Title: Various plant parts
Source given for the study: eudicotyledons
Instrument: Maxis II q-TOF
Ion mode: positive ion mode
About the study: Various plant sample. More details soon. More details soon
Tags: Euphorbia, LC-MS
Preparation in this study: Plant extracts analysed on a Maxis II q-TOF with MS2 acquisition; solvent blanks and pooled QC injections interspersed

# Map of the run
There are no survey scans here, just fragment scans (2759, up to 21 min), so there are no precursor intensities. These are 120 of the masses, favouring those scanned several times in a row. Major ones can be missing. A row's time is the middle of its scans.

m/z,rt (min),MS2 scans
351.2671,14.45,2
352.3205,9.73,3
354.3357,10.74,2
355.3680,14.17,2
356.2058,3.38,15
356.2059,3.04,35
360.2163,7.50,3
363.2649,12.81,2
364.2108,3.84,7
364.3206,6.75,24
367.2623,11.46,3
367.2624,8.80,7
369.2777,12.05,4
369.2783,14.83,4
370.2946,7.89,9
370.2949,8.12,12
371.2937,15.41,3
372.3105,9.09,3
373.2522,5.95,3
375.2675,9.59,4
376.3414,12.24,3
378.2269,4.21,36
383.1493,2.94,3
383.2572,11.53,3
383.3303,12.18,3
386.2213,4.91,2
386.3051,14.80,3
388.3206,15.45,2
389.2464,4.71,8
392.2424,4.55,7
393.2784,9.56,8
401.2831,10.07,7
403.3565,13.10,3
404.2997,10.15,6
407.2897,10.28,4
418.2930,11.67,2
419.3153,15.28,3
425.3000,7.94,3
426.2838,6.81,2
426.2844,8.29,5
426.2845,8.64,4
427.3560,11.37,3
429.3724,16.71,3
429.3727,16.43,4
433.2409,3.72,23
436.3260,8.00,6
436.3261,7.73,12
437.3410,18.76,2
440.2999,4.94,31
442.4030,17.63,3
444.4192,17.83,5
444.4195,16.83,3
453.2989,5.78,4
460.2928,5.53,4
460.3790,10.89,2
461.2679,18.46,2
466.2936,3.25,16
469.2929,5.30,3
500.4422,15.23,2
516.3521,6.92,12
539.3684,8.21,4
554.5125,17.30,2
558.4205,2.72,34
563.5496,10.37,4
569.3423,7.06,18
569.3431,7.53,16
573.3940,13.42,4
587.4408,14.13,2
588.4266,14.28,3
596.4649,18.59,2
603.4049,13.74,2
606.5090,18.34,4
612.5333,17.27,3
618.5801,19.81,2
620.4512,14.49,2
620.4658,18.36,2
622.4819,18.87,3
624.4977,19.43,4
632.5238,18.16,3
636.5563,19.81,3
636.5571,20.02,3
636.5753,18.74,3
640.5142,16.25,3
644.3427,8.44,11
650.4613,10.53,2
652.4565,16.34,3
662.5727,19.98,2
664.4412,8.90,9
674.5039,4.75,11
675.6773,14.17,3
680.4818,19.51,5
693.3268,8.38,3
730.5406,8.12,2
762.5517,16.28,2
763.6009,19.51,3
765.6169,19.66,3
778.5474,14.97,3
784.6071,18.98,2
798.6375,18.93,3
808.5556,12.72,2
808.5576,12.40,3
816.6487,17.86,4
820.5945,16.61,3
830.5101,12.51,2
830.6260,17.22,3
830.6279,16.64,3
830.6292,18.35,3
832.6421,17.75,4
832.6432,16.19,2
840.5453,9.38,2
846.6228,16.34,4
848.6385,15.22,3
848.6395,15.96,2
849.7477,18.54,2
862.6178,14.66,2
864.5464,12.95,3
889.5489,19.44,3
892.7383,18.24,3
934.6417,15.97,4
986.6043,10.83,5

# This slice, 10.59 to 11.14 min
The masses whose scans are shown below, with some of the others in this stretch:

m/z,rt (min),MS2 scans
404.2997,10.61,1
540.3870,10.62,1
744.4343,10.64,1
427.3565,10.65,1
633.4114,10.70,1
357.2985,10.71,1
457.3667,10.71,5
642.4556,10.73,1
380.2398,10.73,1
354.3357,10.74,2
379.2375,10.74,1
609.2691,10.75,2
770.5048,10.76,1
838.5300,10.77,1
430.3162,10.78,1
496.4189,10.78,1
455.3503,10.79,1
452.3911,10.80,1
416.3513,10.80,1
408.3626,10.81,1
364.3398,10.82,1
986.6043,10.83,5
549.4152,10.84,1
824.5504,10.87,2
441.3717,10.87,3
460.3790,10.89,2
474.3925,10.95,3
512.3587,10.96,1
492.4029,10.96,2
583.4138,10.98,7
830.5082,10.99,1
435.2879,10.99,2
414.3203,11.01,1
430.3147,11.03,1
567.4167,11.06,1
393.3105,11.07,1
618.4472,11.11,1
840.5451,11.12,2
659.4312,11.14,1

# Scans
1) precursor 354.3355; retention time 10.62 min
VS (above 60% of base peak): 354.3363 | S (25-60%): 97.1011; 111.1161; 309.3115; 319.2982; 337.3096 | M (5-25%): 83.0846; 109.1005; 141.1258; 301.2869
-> Ion formula C22H44NO2+; adduct and structure open.
Peak formulas, by exact mass:
  m/z 354.3363 precursor
  m/z 337.3096 C22H41O2+
  m/z 319.2982 C22H39O+
  m/z 301.2869 C22H37+
  m/z 111.1161 C8H15+
  m/z 109.1005 C8H13+
  m/z 97.1011 C7H13+
  m/z 83.0846 C6H11+

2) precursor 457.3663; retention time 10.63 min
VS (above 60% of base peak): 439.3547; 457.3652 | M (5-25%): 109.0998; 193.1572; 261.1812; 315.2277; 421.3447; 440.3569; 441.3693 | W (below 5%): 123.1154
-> Ion formula C30H49O3+; adduct and structure open.
Peak formulas, by exact mass:
  m/z 457.3652 precursor
  m/z 439.3547 C30H47O2+
  m/z 421.3447 C30H45O+
  m/z 193.1572 C13H21O+
  m/z 109.0998 C8H13+

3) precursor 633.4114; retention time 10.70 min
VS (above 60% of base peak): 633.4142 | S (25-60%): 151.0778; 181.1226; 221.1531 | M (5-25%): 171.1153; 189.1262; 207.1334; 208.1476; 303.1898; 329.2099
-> No annotation.

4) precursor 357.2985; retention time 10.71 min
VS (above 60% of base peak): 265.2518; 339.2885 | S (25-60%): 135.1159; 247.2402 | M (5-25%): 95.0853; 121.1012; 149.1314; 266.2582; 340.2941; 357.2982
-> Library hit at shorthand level: MG 18:1 | C21H40O4 | [M+H]+. Belongs to monoacylglycerol.
Peak formulas, by exact mass:
  m/z 357.2982 precursor
  m/z 339.2885 C21H39O3+
  m/z 265.2518 C18H33O+
  m/z 247.2402 C18H31+
  m/z 95.0853 C7H11+

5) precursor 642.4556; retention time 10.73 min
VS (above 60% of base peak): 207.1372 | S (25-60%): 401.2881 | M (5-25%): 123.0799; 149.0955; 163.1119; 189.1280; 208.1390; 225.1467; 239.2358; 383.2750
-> Ion C35H64NO9+, likely [M+NH4]+ of C35H60O9; structure open.
Peak formulas, by exact mass:
  m/z 401.2881 C22H41O6+
  m/z 239.2358 C16H31O+
  m/z 225.1467 C13H21O3+
  m/z 207.1372 C13H19O2+
  m/z 163.1119 C11H15O+
  m/z 149.0955 C10H13O+
  m/z 123.0799 C8H11O+

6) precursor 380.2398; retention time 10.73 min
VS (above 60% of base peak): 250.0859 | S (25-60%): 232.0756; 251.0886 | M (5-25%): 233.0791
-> Likely Octocrylene, CCCCC(CC)COC(=O)C(C#N)=C(c1ccccc1)c1ccccc1 (C24H27NO2, [M+NH4]+). Class: Benzene and substituted derivatives. The selected precursor is its M+1 isotope peak.

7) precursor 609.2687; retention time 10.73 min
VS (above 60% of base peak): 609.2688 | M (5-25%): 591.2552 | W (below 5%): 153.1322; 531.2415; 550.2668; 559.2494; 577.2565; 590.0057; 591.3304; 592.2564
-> Ion formula probably C34H41O10+. This scan alone may not settle the call.
Peak formulas, by exact mass:
  m/z 609.2688 precursor
  m/z 591.2552 C34H39O9+
  m/z 559.2494 C30H39O10+

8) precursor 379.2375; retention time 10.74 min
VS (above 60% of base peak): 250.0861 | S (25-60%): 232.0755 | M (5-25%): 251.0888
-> [M+NH4]+ of C24H27NO2; best candidate, uncertain: Octocrylene, CCCCC(CC)COC(=O)C(C#N)=C(c1ccccc1)c1ccccc1. Class: Benzene and substituted derivatives.
Structure candidates for C24H27NO2 [M+NH4]+, most likely first:
  Octocrylene, CCCCC(CC)COC(=O)C(C#N)=C(c1ccccc1)c1ccccc1 (0.64)
  something else (0.36)
Peak formulas, by exact mass:
  m/z 250.0861 C16H12NO2+

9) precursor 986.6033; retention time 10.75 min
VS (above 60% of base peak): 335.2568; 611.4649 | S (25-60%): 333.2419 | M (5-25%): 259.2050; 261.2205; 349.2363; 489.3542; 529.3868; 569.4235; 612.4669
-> No confident match or formula.

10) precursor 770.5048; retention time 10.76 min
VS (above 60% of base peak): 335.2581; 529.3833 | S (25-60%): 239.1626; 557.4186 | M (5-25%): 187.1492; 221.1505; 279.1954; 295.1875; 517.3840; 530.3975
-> Ion formula probably C41H72NO12+.
Peak formulas, by exact mass:
  m/z 557.4186 C35H57O5+
  m/z 335.2581 C21H35O3+
  m/z 279.1954 C17H27O3+
  m/z 239.1626 C14H23O3+

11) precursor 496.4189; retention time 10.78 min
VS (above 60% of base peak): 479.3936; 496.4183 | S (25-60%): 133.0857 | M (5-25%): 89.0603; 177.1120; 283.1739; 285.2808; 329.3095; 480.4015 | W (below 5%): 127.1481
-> [M+NH4]+ of C26H54O7; a weak lead is 3,6,9,12,15,18-Hexaoxadotriacontan-1-ol, CCCCCCCCCCCCCCOCCOCCOCCOCCOCCOCCO or something close to it. Class: Organooxygen compounds.
Peak formulas, by exact mass:
  m/z 496.4183 precursor
  m/z 479.3936 C26H55O7+
  m/z 283.1739 C12H27O7+
  m/z 127.1481 C9H19+

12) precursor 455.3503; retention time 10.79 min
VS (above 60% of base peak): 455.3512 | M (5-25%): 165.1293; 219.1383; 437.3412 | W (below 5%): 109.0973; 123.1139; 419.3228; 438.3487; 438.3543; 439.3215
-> Ion formula C30H47O3+; adduct and structure open.

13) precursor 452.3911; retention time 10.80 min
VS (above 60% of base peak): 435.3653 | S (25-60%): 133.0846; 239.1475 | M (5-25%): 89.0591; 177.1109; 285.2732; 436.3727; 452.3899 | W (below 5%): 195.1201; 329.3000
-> [M+NH4]+ of C24H50O6; a weak lead is CCCCCCCCCCCCCCOCCOCCOCCOCCOCCO or something close to it. Class: Organooxygen compounds.
Peak formulas, by exact mass:
  m/z 452.3899 precursor
  m/z 435.3653 C24H51O6+
  m/z 239.1475 C10H23O6+

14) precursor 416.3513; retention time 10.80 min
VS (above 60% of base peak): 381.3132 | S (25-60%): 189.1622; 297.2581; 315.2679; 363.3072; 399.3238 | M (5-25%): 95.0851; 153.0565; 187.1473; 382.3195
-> Ion C27H46NO2+, likely [M+NH4]+ of C27H42O2; structure open.
Peak formulas, by exact mass:
  m/z 399.3238 C27H43O2+
  m/z 381.3132 C27H41O+
  m/z 315.2679 C22H35O+
  m/z 297.2581 C22H33+
  m/z 189.1622 C14H21+
  m/z 187.1473 C14H19+
  m/z 95.0851 C7H11+

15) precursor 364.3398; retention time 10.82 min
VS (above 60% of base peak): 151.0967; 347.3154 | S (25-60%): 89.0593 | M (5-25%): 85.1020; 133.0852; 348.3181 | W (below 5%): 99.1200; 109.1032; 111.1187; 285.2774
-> Ion C20H46NO4+, likely [M+NH4]+ of C20H42O4; structure open. Class: Organooxygen compounds.
Structure candidates for C20H42O4 [M+NH4]+, most likely first:
  2-[2-(2-tetradecoxyethoxy)ethoxy]ethanol, CCCCCCCCCCCCCCOCCOCCOCCO (0.47)
  something else (0.53)
Peak formulas, by exact mass:
  m/z 347.3154 C20H43O4+
  m/z 285.2774 C18H37O2+
  m/z 151.0967 C6H15O4+

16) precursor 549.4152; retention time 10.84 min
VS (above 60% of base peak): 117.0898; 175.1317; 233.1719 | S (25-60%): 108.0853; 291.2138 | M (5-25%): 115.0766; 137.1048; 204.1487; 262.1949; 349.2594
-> Unknown.

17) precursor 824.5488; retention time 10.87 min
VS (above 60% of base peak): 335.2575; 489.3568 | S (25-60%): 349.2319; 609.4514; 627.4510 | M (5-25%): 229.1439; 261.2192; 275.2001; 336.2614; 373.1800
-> Ion formula probably C45H78NO12+.
Peak formulas, by exact mass:
  m/z 489.3568 C30H49O5+
  m/z 373.1800 C25H25O3+
  m/z 335.2575 C21H35O3+
  m/z 275.2001 C18H27O2+
  m/z 261.2192 C18H29O+

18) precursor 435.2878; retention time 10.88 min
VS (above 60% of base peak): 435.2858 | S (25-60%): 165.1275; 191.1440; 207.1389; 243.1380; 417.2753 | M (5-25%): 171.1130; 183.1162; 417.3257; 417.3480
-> Ion formula probably C29H39O3+.

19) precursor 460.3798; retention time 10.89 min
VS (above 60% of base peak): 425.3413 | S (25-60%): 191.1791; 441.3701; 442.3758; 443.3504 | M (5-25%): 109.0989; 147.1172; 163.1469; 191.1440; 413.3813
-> Ion formula probably C29H50NO3+.
Peak formulas, by exact mass:
  m/z 443.3504 C29H47O3+
  m/z 425.3413 C29H45O2+
  m/z 191.1791 C14H23+
  m/z 163.1469 C12H19+

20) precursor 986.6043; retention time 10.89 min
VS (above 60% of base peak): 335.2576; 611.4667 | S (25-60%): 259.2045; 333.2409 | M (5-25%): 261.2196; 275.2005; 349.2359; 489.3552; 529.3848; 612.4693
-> No confident match or formula.

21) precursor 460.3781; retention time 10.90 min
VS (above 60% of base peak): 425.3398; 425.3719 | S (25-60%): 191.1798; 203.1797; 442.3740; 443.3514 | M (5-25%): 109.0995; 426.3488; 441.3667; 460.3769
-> Ion formula probably C29H50NO3+.

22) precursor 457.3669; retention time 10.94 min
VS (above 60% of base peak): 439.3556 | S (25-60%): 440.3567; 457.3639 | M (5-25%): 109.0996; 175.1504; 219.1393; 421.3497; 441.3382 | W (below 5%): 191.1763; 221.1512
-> Ion formula C30H49O3+; adduct and structure open. This scan alone may not settle the call.
Structure candidates for C30H48O3 [M+H]+, most likely first:
  niloticin, CC(CC(O)C1OC1(C)C)C1CCC2(C)C3=CCC4C(C)(C)C(=O)CCC4(C)C3CCC12C (0.04)
  Isomangiferolic acid, CC(=CCCC(C)C1CCC2(C)C3CCC4C(C)(C)C(O)CCC45CC35CCC12C)C(=O)O (0.03)
  Meliastatin 5, C=C(C)C(O)CCC(C)C1C(O)CC2(C)C3=CCC4C(C)(C)C(=O)CCC4(C)C3CCC12C (0.03)
  something else (0.90)
Peak formulas, by exact mass:
  m/z 457.3639 precursor
  m/z 439.3556 C30H47O2+

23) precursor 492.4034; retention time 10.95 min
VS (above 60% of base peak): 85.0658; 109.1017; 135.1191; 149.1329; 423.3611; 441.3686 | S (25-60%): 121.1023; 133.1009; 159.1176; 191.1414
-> Ion formula probably C30H54NO4+.

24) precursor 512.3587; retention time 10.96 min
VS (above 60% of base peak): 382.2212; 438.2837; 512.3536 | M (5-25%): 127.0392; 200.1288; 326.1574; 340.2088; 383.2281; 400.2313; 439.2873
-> Low-mass fragments fit 127.0392 C6H7O3+. Candidate ion formulas, none certain: C28H50NO7+ 0.10.

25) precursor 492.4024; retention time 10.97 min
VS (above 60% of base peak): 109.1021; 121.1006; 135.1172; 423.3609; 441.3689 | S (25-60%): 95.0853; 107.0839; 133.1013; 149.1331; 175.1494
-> Ion formula probably C30H54NO4+.

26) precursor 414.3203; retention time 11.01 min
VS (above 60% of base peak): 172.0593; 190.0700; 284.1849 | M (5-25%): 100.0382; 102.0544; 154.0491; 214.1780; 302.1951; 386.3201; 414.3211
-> Ion C23H44NO5+, likely [M+H]+ of C23H43NO5; structure open.
Peak formulas, by exact mass:
  m/z 414.3211 precursor
  m/z 302.1951 C15H28NO5+
  m/z 284.1849 C15H26NO4+
  m/z 190.0700 C7H12NO5+
  m/z 172.0593 C7H10NO4+
  m/z 154.0491 C7H8NO3+
  m/z 102.0544 C4H8NO2+
  m/z 100.0382 C4H6NO2+

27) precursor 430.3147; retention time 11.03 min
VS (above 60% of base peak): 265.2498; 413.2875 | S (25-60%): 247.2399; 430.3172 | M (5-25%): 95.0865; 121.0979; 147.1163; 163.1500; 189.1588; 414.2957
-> Ion formula probably C23H44NO6+.

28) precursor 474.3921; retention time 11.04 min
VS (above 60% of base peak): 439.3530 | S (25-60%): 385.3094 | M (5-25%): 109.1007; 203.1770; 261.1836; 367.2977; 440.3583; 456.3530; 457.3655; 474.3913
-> Ion formula probably C30H52NO3+.

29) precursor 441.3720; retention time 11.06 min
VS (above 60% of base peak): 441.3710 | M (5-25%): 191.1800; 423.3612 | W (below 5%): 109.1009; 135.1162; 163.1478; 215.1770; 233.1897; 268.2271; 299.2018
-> Ion formula C30H49O2+; adduct and structure open.

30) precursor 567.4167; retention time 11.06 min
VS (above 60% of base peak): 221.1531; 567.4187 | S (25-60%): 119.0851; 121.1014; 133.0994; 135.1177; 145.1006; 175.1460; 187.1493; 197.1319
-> Ion C40H55O2+, likely [M+H]+ of C40H54O2; structure open. Class: Prenol lipids. This scan alone may not settle the call.
Peak formulas, by exact mass:
  m/z 567.4187 precursor
  m/z 221.1531 C14H21O2+
  m/z 197.1319 C15H17+
  m/z 145.1006 C11H13+
  m/z 119.0851 C9H11+

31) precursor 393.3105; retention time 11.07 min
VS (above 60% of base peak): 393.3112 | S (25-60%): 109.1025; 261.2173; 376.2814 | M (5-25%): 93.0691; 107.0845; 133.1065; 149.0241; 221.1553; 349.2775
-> Ion formula probably C23H41N2O3+.

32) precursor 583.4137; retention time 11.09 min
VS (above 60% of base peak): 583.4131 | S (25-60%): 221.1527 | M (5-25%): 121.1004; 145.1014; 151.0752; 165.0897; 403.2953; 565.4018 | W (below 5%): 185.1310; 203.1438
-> Ion C40H55O3+, likely [M+H]+ of C40H54O3; structure open.
Peak formulas, by exact mass:
  m/z 583.4131 precursor
  m/z 565.4018 C40H53O2+
  m/z 221.1527 C14H21O2+
  m/z 185.1310 C14H17+
  m/z 165.0897 C10H13O2+
  m/z 151.0752 C9H11O2+
  m/z 145.1014 C11H13+

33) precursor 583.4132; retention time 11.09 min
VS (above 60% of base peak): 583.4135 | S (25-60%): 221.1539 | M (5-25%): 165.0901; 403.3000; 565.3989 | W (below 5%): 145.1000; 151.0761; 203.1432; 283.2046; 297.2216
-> Ion C40H55O3+, likely [M+H]+ of C40H54O3; structure open.

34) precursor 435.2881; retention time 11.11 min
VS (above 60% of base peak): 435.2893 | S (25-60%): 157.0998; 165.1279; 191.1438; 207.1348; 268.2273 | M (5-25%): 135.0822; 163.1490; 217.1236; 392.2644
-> Ion formula probably C29H39O3+. This scan alone may not settle the call.

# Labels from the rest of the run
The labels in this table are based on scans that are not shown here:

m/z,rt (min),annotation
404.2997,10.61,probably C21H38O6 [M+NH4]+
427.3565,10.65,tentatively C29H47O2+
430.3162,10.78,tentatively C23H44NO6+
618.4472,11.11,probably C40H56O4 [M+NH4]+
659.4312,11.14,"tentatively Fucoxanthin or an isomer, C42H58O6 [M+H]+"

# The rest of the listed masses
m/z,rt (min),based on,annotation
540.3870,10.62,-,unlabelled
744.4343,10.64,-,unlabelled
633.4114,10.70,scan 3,unlabelled
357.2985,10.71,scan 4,"putatively MG 18:1, C21H40O4 [M+H]+"
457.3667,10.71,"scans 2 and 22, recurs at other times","C30H49O3+ (perhaps background, or a peak's tail)"
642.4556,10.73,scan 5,probably C35H60O9 [M+NH4]+
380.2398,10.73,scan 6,perhaps an isotope peak of C24H31N2O2+
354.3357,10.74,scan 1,C22H44NO2+
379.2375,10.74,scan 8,"tentatively Octocrylene, C24H27NO2 [M+NH4]+, usually a lab contaminant"
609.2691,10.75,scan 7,tentatively C34H41O10+
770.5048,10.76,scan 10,tentatively C41H72NO12+
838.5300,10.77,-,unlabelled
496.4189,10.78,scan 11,"tentatively 3,6,9,12,15,18-Hexaoxadotriacontan-1-ol or an isomer, C26H54O7 [M+NH4]+, usually a lab contaminant"
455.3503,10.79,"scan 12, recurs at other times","probably C30H47O3+ (perhaps background, or a peak's tail)"
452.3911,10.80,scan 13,"tentatively CCCCCCCCCCCCCCOCCOCCOCCOCCOCCO or an isomer, C24H50O6 [M+NH4]+, usually a lab contaminant"
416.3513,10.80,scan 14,probably C27H42O2 [M+NH4]+
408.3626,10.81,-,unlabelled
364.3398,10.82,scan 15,probably C20H42O4 [M+NH4]+
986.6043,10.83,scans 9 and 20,unlabelled
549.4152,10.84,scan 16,unlabelled
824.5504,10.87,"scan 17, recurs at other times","tentatively C45H78NO12+ (perhaps background, or a peak's tail)"
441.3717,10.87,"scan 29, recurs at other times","probably C30H49O2+ (perhaps background, or a peak's tail)"
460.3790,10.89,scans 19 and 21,tentatively C29H50NO3+
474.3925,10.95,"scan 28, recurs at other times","tentatively C30H52NO3+ (perhaps background, or a peak's tail)"
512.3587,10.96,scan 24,unlabelled
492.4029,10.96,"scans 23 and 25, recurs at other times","tentatively C30H54NO4+ (perhaps background, or a peak's tail)"
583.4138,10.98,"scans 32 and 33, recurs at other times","probably C40H54O3 [M+H]+ (perhaps background, or a peak's tail)"
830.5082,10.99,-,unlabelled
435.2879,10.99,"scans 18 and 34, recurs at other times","tentatively C29H39O3+ (perhaps background, or a peak's tail)"
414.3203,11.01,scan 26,probably C23H43NO5 [M+H]+
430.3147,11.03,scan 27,tentatively C23H44NO6+
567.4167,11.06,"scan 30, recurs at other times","probably C40H54O2 [M+H]+ (perhaps background, or a peak's tail)"
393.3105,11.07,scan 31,tentatively C23H41N2O3+
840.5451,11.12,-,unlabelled